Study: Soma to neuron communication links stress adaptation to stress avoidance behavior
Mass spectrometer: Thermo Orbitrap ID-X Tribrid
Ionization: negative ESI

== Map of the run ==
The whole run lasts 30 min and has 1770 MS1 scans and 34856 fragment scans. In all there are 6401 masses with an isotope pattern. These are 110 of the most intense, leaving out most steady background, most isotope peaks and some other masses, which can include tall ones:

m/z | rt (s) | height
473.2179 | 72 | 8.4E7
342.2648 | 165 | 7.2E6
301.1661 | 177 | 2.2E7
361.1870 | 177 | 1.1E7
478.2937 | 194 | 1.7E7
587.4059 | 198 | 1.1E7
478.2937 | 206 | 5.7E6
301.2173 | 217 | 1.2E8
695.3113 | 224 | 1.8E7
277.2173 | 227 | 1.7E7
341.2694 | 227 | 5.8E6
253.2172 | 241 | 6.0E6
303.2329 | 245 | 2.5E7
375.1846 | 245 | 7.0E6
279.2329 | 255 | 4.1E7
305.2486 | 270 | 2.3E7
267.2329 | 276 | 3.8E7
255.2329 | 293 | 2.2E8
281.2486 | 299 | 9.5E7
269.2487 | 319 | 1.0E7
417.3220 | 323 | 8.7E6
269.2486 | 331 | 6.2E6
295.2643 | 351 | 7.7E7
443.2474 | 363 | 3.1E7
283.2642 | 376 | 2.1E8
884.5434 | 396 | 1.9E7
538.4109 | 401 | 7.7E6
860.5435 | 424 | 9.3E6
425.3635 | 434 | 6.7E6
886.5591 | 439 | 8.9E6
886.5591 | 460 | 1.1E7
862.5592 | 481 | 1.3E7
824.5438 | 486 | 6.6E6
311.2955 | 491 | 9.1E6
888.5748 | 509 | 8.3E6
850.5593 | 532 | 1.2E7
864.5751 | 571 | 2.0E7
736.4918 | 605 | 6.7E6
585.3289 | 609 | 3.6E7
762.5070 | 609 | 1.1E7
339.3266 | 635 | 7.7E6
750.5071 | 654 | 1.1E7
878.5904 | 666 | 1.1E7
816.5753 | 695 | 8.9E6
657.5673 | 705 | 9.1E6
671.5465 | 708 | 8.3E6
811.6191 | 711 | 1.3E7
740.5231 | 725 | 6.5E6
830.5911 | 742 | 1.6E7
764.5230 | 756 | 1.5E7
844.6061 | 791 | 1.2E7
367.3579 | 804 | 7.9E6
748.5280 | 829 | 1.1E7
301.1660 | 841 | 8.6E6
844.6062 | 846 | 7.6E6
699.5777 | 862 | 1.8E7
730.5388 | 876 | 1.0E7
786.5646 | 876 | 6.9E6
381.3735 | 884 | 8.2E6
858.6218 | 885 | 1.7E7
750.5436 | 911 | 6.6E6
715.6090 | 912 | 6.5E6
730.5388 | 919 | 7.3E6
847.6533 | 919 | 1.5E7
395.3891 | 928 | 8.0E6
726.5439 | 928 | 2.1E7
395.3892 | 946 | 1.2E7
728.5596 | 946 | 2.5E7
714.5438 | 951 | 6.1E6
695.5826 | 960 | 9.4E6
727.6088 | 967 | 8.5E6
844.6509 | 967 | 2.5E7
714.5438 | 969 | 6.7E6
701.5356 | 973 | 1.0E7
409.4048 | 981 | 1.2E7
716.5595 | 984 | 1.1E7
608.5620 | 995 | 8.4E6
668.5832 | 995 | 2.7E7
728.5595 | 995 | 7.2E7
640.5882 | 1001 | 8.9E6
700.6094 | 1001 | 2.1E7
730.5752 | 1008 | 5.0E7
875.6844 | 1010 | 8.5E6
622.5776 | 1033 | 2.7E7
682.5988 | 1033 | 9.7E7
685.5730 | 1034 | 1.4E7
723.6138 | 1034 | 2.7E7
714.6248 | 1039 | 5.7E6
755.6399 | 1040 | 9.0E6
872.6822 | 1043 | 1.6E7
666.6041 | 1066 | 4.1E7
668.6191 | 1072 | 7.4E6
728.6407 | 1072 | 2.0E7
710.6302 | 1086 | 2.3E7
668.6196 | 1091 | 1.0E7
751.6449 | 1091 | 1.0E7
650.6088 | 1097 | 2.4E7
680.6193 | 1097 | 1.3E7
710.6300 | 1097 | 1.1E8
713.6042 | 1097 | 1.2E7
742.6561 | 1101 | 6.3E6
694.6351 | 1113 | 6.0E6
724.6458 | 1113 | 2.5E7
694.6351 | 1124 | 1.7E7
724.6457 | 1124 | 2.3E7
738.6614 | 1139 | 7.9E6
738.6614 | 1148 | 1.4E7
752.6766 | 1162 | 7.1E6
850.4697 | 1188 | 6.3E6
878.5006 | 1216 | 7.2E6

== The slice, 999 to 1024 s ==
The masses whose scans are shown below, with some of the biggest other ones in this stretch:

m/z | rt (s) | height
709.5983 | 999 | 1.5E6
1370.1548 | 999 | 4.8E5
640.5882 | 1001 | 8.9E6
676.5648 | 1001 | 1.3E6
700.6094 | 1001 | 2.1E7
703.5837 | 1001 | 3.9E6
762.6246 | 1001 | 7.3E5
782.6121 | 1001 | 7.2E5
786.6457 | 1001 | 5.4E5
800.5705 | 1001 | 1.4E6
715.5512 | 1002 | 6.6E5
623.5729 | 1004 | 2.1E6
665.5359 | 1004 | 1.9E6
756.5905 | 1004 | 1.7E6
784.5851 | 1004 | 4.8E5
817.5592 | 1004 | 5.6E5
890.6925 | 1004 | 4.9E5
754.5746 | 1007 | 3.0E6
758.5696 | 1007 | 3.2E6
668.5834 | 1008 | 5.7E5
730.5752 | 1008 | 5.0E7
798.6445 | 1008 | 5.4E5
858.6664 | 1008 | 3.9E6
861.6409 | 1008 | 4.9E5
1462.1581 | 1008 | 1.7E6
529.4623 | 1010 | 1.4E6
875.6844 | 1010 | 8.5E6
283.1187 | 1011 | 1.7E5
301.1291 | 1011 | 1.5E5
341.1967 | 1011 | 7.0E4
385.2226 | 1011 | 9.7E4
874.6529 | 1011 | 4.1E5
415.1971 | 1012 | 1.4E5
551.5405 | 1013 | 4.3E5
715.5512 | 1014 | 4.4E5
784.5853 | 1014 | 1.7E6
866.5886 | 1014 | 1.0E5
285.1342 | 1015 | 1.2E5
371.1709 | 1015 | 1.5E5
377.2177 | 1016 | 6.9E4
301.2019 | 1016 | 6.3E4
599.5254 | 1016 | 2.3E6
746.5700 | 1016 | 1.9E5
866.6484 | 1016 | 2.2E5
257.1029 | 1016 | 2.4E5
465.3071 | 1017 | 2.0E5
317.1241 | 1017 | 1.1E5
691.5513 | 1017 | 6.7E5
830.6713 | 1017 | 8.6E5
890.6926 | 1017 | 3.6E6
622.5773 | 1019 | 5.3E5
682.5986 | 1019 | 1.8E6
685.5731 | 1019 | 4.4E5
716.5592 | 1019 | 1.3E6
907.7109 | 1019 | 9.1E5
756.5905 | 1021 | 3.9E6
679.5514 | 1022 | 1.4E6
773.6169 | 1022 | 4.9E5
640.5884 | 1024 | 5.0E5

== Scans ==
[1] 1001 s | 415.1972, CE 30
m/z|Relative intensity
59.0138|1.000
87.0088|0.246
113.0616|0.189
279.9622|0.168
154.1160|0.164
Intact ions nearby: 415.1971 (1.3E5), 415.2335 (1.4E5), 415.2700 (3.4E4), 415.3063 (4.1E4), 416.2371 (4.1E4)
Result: The ion is C20H31O9-. Confidence 0.98.
Annotated peaks: m/z 59.0138 C2H3O2- | m/z 87.0088 C3H3O3- | m/z 113.0616 C6H9O2-

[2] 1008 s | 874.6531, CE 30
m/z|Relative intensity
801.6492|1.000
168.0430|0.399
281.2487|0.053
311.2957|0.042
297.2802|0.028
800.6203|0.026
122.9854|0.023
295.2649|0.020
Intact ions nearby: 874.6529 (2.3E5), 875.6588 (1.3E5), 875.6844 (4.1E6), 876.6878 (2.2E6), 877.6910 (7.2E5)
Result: The ion is C48H93NO10P-.

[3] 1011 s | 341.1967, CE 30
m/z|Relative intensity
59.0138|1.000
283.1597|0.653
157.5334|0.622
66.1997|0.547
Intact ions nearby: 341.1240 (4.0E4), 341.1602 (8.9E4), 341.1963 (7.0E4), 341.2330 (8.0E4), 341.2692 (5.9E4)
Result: Best ion formula, uncertain: C18H29O6-. A better scan would help confirm this. The spectrum may be mixed.

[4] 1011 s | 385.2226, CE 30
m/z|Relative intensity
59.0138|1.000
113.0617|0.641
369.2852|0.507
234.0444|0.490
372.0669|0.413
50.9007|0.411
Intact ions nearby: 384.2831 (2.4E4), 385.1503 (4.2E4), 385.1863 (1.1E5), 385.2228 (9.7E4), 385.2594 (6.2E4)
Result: The ion is C20H33O7-. This ion alone may not settle the call. Some main peaks are unassigned, so the spectrum may be mixed. The spectrum may be mixed.

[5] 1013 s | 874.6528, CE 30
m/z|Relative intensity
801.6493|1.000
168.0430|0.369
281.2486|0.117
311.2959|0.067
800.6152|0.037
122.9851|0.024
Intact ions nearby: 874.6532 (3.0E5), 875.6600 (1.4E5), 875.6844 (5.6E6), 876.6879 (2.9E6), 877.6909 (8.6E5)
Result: The ion is C48H93NO10P-.

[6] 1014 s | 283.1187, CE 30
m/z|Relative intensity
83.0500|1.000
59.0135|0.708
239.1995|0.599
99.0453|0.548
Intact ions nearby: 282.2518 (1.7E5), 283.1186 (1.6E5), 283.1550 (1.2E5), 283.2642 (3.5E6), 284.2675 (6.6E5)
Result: Best ion formula, uncertain: C14H19O6-. Confidence 0.54. The spectrum may be mixed.
Annotated peaks: m/z 59.0135 C2H3O2- | m/z 83.0500 C5H7O- | m/z 99.0453 C5H7O2-

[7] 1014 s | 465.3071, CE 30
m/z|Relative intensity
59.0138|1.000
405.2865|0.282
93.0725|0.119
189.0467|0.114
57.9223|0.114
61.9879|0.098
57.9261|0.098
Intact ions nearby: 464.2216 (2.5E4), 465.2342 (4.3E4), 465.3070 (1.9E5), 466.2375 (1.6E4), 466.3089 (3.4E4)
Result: Precursor loses C2H4O2 to 405.2865.

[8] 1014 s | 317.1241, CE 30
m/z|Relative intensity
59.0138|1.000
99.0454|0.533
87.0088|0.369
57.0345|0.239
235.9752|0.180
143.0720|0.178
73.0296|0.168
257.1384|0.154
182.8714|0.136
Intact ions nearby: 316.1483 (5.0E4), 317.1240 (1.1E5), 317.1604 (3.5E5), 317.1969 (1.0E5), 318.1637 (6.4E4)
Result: Best ion formula, uncertain: C14H21O8-. Confidence 0.57. The spectrum may be mixed.
Annotated peaks: m/z 57.0345 C3H5O- | m/z 59.0138 C2H3O2- | m/z 73.0296 C3H5O2- | m/z 87.0088 C3H3O3- | m/z 99.0454 C5H7O2- | m/z 143.0720 C7H11O3-

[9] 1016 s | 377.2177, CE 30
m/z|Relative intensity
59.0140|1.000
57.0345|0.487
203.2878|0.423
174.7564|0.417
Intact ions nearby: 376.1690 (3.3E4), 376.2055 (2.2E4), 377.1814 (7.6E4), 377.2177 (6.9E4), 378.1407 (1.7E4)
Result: The ion is C18H33O8-. A better scan would help confirm this. Confidence 0.96. The spectrum may be mixed.
Annotated peaks: m/z 57.0345 C3H5O- | m/z 59.0140 C2H3O2-

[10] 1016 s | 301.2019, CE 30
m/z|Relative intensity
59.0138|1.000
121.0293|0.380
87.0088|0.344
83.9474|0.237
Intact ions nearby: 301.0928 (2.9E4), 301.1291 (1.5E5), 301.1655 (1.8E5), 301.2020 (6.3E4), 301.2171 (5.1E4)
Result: The ion is C16H29O5-. Confidence 0.94.
Annotated peaks: m/z 59.0138 C2H3O2- | m/z 87.0088 C3H3O3- | m/z 121.0293 C7H5O2-

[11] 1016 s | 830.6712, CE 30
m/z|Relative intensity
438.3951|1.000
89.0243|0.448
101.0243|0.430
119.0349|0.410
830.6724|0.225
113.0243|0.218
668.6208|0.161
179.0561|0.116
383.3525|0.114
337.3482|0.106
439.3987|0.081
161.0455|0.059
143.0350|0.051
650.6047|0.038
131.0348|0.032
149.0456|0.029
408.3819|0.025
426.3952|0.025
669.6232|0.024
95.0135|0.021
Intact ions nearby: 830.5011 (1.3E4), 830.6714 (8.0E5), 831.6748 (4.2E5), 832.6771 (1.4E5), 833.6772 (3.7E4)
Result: [M-H]- of HexCer 41:0;O4, C47H93NO10. Confidence 0.97.
Annotated peaks: m/z 89.0243 C3H5O3- | m/z 101.0243 C4H5O3- | m/z 113.0243 C5H5O3- | m/z 119.0349 C4H7O4- | m/z 143.0350 C6H7O4- | m/z 161.0455 C6H9O5- | m/z 179.0561 C6H11O6- | m/z 337.3482 C23H45O- | m/z 383.3525 C24H47O3- | m/z 438.3951 C27H52NO3- | m/z 668.6208 C41H82NO5- | m/z 830.6724 C47H92NO10- precursor

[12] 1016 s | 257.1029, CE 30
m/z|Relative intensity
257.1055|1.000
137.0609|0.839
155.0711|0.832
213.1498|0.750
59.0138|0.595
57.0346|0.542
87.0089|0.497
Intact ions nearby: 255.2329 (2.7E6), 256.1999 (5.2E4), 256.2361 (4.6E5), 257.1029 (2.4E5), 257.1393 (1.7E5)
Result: The ion is C12H17O6-. Confidence 0.97.
Annotated peaks: m/z 57.0346 C3H5O- | m/z 59.0138 C2H3O2- | m/z 87.0089 C3H3O3- | m/z 137.0609 C8H9O2- | m/z 155.0711 C8H11O3- | m/z 257.1055 C12H17O6- precursor

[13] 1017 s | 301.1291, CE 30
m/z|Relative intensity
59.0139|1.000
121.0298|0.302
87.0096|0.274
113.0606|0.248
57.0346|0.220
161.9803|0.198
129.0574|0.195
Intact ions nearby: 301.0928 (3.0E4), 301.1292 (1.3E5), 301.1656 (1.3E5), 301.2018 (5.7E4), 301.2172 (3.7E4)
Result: The ion is C14H21O7-. Confidence 0.98.
Annotated peaks: m/z 57.0346 C3H5O- | m/z 59.0139 C2H3O2- | m/z 87.0096 C3H3O3- | m/z 113.0606 C6H9O2- | m/z 121.0298 C7H5O2- | m/z 161.9803 C4H2O7-•

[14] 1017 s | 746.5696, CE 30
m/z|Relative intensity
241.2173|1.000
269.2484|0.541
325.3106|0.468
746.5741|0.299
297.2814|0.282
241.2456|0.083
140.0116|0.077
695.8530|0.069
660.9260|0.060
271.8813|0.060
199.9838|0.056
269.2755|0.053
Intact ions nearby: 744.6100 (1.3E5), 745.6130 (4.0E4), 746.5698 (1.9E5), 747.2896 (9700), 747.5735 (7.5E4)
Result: phosphatidylethanolamine; PE 36:0; C41H82NO8P; [M-H]-. Only the total of carbons and double bonds is known.
Annotated peaks: m/z 140.0116 C2H7NO4P- | m/z 241.2173 C15H29O2- | m/z 269.2484 C17H33O2- | m/z 325.3106 C21H41O2- | m/z 746.5741 C41H81NO8P- precursor

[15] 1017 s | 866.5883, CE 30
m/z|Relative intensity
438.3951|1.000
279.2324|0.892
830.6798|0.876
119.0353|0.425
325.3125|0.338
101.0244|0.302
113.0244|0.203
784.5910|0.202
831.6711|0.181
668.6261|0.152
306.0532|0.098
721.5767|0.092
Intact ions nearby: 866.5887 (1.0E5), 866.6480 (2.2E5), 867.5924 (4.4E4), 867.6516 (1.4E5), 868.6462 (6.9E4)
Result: Unassigned. The spectrum may be mixed.

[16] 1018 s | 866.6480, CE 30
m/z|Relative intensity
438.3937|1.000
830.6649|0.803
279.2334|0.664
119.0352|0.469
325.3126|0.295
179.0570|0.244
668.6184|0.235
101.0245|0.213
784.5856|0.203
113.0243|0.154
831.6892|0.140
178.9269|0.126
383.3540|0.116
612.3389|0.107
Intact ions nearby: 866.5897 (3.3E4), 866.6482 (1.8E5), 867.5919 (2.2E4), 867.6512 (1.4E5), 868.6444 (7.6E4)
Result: Appears at about the same time as scan 11, and the two masses fit one molecule, C47H93NO10, as [M-H]- there and [M+Cl]- here. The ion is then C47H93ClNO10-.

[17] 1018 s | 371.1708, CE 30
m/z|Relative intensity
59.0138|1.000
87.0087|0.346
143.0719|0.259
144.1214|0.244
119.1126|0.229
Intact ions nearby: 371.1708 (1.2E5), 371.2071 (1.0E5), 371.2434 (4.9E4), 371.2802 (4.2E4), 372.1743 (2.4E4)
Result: The ion is C18H27O8-. Confidence 0.96.
Annotated peaks: m/z 59.0138 C2H3O2- | m/z 87.0087 C3H3O3- | m/z 143.0719 C7H11O3-

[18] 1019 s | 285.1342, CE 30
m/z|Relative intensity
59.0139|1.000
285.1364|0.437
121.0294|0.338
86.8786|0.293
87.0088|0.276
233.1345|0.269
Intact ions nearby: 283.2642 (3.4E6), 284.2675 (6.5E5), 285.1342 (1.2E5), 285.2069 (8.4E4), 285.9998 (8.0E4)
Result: Best ion formula, uncertain: C14H21O6-. Confidence 0.84. The spectrum may be mixed.
Annotated peaks: m/z 59.0139 C2H3O2- | m/z 87.0088 C3H3O3- | m/z 121.0294 C7H5O2- | m/z 285.1364 C14H21O6- precursor

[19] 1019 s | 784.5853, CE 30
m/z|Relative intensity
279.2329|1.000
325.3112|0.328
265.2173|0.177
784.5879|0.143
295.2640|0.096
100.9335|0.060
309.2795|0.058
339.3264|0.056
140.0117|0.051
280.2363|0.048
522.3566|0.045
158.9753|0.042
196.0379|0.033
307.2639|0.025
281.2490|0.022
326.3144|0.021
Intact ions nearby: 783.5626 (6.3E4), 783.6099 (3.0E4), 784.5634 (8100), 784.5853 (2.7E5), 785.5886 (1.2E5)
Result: Lipid: PE 18:2_21:0 (C44H84NO8P, [M-H]-).
Annotated peaks: m/z 140.0117 C2H7NO4P- | m/z 265.2173 C17H29O2- | m/z 279.2329 C18H31O2- | m/z 295.2640 C19H35O2- | m/z 309.2795 C20H37O2- | m/z 325.3112 C21H41O2- | m/z 339.3264 C22H43O2- | m/z 522.3566 C26H53NO7P- | m/z 784.5879 C44H83NO8P- precursor

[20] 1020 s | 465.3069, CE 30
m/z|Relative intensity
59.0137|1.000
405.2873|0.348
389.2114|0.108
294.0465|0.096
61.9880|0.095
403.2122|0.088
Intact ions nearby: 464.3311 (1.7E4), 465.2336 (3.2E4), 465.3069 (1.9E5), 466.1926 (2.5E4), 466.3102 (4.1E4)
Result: Precursor loses C2H4O2 to 405.2873. Ranked ion formulas (unconfirmed): C24H41N4O5- 0.09.

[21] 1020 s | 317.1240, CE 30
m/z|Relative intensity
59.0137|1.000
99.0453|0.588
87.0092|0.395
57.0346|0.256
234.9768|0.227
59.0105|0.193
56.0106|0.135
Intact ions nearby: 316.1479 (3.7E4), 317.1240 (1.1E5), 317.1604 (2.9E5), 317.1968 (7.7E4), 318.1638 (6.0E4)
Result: The ion is C14H21O8-. A better scan would help confirm this. Confidence 0.97. The spectrum may be mixed.
Annotated peaks: m/z 57.0346 C3H5O- | m/z 59.0137 C2H3O2- | m/z 87.0092 C3H3O3- | m/z 99.0453 C5H7O2-

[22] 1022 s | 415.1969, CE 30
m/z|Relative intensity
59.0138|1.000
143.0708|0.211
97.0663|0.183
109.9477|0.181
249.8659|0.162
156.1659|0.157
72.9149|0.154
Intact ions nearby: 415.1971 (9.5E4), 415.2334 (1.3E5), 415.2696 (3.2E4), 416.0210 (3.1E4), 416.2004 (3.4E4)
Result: Best ion formula, uncertain: C20H31O9-. A better scan would help confirm this. Confidence 0.83. The spectrum may be mixed.
Annotated peaks: m/z 59.0138 C2H3O2- | m/z 97.0663 C6H9O- | m/z 143.0708 C7H11O3-

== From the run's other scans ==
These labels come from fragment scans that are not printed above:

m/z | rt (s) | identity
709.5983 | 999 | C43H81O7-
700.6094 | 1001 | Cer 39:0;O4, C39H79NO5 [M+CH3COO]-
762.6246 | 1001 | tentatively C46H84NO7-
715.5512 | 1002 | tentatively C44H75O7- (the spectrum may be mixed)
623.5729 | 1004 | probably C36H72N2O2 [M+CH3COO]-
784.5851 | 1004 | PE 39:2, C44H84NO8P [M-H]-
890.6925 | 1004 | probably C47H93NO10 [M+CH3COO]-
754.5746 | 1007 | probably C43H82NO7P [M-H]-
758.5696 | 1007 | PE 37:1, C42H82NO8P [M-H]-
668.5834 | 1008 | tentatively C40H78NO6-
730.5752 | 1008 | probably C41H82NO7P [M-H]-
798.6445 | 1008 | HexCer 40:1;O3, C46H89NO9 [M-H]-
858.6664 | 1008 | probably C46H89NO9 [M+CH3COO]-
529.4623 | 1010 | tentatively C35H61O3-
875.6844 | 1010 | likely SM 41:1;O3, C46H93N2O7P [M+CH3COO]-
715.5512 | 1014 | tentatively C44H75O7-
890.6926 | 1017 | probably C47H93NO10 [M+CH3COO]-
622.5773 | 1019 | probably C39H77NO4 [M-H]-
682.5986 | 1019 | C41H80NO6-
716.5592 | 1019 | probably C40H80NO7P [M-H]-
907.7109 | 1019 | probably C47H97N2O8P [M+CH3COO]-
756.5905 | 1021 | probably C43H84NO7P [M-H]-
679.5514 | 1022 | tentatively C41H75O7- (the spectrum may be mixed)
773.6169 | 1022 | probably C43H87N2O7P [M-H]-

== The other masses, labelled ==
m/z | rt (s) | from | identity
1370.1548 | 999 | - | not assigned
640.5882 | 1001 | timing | probably [M-H]- of the molecule that gives 700.6094 (Cer 39:0;O4)
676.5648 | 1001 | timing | probably [M+Cl]- of the molecule that gives 700.6094 (Cer 39:0;O4)
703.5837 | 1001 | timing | probably [M+NO3]- of the molecule that gives 700.6094 (Cer 39:0;O4)
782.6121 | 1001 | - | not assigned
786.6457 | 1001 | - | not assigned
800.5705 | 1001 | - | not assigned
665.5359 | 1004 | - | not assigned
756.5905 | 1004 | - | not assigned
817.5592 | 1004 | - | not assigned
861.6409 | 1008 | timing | probably [M+NO3]- of the molecule that gives 798.6445 (HexCer 40:1;O3)
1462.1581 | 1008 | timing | probably [2M-H]- of the molecule that gives 730.5752 (C41H82NO7P)
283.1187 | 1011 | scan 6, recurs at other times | tentatively C14H19O6- (the spectrum may be mixed) (perhaps background, or a peak's tail)
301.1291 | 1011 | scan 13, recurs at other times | C14H21O7- (perhaps background, or a peak's tail)
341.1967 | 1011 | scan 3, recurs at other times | tentatively C18H29O6- (the spectrum may be mixed) (perhaps background, or a peak's tail)
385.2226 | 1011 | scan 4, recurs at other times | probably C20H33O7- (the spectrum may be mixed) (perhaps background, or a peak's tail)
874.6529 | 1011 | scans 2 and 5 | probably C48H93NO10P-
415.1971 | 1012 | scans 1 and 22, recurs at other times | C20H31O9- (perhaps background, or a peak's tail)
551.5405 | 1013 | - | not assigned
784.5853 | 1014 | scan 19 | PE 18:2_21:0, C44H84NO8P [M-H]-
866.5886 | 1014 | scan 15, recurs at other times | not assigned (perhaps background, or a peak's tail)
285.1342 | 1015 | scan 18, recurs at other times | tentatively C14H21O6- (the spectrum may be mixed) (perhaps background, or a peak's tail)
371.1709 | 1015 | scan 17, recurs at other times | C18H27O8- (perhaps background, or a peak's tail)
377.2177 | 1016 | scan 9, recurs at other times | probably C18H33O8- (the spectrum may be mixed) (perhaps background, or a peak's tail)
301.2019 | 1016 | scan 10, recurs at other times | C16H29O5- (perhaps background, or a peak's tail)
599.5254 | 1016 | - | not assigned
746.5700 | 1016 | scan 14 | PE 36:0, C41H82NO8P [M-H]-
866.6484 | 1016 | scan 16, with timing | probably [M+Cl]- of the molecule that gives 830.6713 (HexCer 41:0;O4)
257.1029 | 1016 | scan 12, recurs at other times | C12H17O6- (perhaps background, or a peak's tail)
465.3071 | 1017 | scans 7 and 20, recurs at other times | not assigned (perhaps background, or a peak's tail)
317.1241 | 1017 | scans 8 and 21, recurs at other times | tentatively C14H21O8- (the spectrum may be mixed) (perhaps background, or a peak's tail)
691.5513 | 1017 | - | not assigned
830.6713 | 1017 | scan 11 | HexCer 41:0;O4, C47H93NO10 [M-H]-
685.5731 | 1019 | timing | probably [M+NO3]- of the molecule that gives 622.5773 (C39H77NO4)
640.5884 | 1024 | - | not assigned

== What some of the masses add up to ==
- At 1001 s, 4 masses probably come from one molecule, Cer 39:0;O4 (C39H79NO5): 700.6094 [M+CH3COO]-, 640.5882 [M-H]-, 676.5648 [M+Cl]- and 703.5837 [M+NO3]-.
- At 1008 s, 2 masses probably come from one molecule, HexCer 40:1;O3 (C46H89NO9): 798.6445 [M-H]- and 861.6409 [M+NO3]-.
- At 1008 s, 2 masses probably come from one molecule, C41H82NO7P: 730.5752 [M-H]- and 1462.1581 [2M-H]-.
- At 1017 s, 2 masses probably come from one molecule, HexCer 41:0;O4 (C47H93NO10): 830.6713 [M-H]- and 866.6484 [M+Cl]-.
- At 1019 s, 2 masses probably come from one molecule, C39H77NO4: 622.5773 [M-H]- and 685.5731 [M+NO3]-.